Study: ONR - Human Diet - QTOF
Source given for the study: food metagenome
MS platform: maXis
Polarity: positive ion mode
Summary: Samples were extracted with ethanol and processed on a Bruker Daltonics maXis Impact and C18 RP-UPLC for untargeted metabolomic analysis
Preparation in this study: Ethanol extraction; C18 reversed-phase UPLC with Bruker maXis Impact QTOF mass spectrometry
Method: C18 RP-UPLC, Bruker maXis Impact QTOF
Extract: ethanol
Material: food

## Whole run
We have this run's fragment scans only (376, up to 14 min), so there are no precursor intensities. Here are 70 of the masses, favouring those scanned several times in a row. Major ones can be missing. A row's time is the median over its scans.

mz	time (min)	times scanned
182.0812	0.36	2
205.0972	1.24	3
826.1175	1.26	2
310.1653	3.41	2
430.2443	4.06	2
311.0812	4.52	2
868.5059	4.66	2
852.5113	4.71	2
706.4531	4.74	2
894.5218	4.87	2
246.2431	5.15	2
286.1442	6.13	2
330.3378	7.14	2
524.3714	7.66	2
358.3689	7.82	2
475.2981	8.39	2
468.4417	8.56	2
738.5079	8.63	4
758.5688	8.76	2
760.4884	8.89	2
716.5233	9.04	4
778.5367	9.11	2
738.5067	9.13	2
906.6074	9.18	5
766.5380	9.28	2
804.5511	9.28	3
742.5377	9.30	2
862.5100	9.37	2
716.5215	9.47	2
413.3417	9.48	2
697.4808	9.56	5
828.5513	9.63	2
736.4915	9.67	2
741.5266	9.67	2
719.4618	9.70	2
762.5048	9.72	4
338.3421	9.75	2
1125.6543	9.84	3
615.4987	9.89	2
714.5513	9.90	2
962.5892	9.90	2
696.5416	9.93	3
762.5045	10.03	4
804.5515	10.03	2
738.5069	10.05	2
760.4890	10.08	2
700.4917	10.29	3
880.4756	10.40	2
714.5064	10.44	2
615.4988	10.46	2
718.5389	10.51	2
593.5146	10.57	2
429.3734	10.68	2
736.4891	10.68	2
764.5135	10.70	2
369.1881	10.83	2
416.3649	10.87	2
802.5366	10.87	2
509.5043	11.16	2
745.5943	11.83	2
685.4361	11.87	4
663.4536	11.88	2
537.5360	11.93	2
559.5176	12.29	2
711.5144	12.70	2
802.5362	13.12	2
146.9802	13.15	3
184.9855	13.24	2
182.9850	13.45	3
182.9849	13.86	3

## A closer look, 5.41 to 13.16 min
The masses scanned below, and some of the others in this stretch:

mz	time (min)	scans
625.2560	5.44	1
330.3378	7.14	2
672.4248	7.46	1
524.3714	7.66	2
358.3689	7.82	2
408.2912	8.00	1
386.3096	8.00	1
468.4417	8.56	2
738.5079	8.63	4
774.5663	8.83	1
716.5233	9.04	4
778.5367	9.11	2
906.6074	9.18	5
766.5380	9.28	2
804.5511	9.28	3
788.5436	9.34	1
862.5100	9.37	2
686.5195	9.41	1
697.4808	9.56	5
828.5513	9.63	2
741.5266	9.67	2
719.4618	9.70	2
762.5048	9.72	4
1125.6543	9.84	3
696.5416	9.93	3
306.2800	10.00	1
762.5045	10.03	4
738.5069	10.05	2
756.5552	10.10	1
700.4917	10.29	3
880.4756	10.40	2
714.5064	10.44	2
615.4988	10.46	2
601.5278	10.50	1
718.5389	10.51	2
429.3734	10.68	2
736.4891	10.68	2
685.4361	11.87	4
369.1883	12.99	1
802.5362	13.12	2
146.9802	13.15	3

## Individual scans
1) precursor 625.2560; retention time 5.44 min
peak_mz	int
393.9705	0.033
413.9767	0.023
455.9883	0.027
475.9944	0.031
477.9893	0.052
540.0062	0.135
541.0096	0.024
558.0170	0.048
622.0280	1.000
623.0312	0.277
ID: Tentative composition C36H37N2O8+. Much of the strong signal is not assigned to this ion.

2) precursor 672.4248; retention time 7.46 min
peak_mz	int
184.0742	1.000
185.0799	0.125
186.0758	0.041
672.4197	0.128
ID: Tentative composition C35H63NO9P+. Class: Glycerophospholipids.
Assigned peaks:
  672.4197: C35H63NO9P+ (precursor)
  184.0742: C5H15NO4P+

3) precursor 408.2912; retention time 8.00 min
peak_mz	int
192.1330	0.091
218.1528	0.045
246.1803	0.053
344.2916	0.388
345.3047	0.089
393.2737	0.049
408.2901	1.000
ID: C22H43NNaO2S+; most likely C22H43NO2S as [M+Na]+. No structure assigned. Another ion of the same compound would help confirm this.
Assigned peaks:
  408.2901: C22H43NNaO2S+ (precursor)
  344.2916: C21H39NNaO+ (CH4OS lost)

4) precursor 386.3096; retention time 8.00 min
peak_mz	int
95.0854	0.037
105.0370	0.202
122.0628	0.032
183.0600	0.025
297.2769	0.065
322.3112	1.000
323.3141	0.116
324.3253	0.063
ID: Comes out with scan 3, and the two masses fit one molecule, C22H43NO2S, as [M+Na]+ there and [M+H]+ here. So this ion is probably C22H44NO2S+.
Chance of each structure for C22H43NO2S [M+H]+:
  CCCCCCCCC=CCCCCCCCC(=O)NCCCS(C)=O (in silico), p=0.19
  something else, p=0.81
Assigned peaks:
  324.3253: C21H42NO+ (CH2OS lost)
  322.3112: C21H40NO+ (CH4OS lost)
  105.0370: C4H9OS+

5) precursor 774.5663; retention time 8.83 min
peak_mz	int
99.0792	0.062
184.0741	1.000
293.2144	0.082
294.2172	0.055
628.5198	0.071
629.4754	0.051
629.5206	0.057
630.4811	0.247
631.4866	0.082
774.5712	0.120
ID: C42H81NO9P+; most likely C42H80NO9P as [M+H]+. No structure assigned. Class: Glycerophospholipids. This scan alone may not settle the call.
Assigned peaks:
  774.5712: C42H81NO9P+ (precursor)
  184.0741: C5H15NO4P+

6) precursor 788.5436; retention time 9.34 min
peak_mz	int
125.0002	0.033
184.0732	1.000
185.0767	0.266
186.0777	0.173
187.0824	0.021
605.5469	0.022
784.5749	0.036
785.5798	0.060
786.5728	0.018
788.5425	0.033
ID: Tentative composition C42H79NO10P+. The call may need more than this one scan.
Assigned peaks:
  788.5425: C42H79NO10P+ (precursor)
  184.0732: C5H15NO4P+

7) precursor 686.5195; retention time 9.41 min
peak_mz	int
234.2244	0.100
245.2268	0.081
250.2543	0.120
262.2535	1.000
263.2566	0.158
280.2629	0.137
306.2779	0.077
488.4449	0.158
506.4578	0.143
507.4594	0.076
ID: Tentatively the lipid HexCer 32:2;O3 (C38H71NO9, [M+H]+).
Assigned peaks:
  506.4578: C32H60NO3+
  488.4449: C32H58NO2+
  306.2779: C20H36NO+
  280.2629: C18H34NO+
  262.2535: C18H32N+
  245.2268: C18H29+

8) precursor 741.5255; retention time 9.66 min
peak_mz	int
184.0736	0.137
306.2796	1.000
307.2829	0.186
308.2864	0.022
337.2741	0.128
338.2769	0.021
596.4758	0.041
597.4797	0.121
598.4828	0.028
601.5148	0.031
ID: Tentative composition C41H75NO8P+. What was isolated is the M+1 isotope of that ion.

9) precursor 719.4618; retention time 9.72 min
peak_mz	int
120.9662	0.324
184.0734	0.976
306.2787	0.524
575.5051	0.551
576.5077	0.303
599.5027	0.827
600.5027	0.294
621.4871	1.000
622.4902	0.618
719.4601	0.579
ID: Unknown.

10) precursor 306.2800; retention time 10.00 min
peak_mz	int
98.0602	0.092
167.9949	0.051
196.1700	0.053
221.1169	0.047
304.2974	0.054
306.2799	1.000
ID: Tentative composition C20H36NO+.

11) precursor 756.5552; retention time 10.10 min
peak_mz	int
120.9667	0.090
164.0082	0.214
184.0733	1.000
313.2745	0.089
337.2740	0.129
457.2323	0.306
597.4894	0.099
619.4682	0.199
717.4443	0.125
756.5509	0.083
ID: C42H79NO8P+; most likely C42H78NO8P as [M+H]+. No structure assigned. Class: Glycerophospholipids.
Assigned peaks:
  756.5509: C42H79NO8P+ (precursor)
  619.4682: C34H68O7P+
  597.4894: C39H65O4+
  337.2740: C21H37O3+
  313.2745: C19H37O3+
  184.0733: C5H15NO4P+

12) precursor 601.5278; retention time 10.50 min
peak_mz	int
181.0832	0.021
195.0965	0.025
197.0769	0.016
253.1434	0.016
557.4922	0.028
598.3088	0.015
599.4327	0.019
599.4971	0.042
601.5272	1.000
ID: Tentative composition C36H70N2NaO3+. Another ion of the same compound would help confirm this.

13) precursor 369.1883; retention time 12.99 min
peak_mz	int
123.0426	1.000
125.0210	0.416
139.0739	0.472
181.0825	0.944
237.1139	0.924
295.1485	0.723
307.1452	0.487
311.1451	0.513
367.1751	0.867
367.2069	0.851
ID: Tentative composition C17H30NaO7+. The call may need more than this one scan.

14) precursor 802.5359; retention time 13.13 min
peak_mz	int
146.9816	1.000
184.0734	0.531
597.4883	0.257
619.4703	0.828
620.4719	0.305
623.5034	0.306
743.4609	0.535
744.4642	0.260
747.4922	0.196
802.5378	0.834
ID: C44H78NNaO8P+; most likely C44H78NO8P as [M+Na]+. No structure assigned.
Assigned peaks:
  802.5378: C44H78NNaO8P+ (precursor)
  747.4922: C41H73NaO8P+ (C3H5N lost)
  743.4609: C41H69NaO8P+ (C3H9N lost)
  597.4883: C39H65O4+
  146.9816: C2H5NaO4P+

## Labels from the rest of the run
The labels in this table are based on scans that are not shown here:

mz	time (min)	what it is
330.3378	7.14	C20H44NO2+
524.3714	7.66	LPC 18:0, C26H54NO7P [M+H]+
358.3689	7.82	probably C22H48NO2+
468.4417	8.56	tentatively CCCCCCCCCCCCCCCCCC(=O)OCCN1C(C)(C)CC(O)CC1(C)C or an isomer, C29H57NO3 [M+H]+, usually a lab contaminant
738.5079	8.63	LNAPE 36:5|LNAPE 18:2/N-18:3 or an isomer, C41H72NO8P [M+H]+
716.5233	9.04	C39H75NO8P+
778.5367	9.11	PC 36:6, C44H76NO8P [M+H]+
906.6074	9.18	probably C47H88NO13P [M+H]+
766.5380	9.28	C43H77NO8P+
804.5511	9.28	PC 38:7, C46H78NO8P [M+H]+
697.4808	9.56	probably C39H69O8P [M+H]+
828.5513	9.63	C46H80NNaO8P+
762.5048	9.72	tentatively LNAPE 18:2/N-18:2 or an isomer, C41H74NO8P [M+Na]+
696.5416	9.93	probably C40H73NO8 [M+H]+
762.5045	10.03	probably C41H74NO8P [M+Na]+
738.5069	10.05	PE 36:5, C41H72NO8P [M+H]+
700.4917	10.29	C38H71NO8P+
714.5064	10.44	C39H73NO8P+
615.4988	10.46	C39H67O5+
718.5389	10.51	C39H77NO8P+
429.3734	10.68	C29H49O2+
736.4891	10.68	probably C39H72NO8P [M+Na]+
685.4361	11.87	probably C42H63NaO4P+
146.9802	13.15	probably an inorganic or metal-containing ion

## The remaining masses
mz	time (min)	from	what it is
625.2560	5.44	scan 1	tentatively C36H37N2O8+ (the spectrum may be mixed)
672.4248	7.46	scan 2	tentatively C35H63NO9P+
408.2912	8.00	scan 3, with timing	probably [M+Na]+ of the molecule that gives 386.3096 (C22H43NO2S)
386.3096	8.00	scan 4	probably C22H43NO2S [M+H]+
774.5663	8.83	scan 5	probably C42H80NO9P [M+H]+
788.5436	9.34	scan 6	tentatively C42H79NO10P+
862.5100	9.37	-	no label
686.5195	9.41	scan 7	tentatively HexCer 32:2;O3, C38H71NO9 [M+H]+
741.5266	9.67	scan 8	perhaps an isotope peak of C41H75NO8P+
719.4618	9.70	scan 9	no label
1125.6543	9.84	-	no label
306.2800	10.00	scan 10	tentatively C20H36NO+
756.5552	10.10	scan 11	probably C42H78NO8P [M+H]+
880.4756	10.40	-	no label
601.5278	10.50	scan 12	tentatively C36H70N2NaO3+
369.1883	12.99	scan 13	tentatively C17H30NaO7+
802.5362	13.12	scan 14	probably C44H78NO8P [M+Na]+

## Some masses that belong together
- At 8.00 min, 2 masses probably come from one molecule, C22H43NO2S: 386.3096 [M+H]+ and 408.2912 [M+Na]+.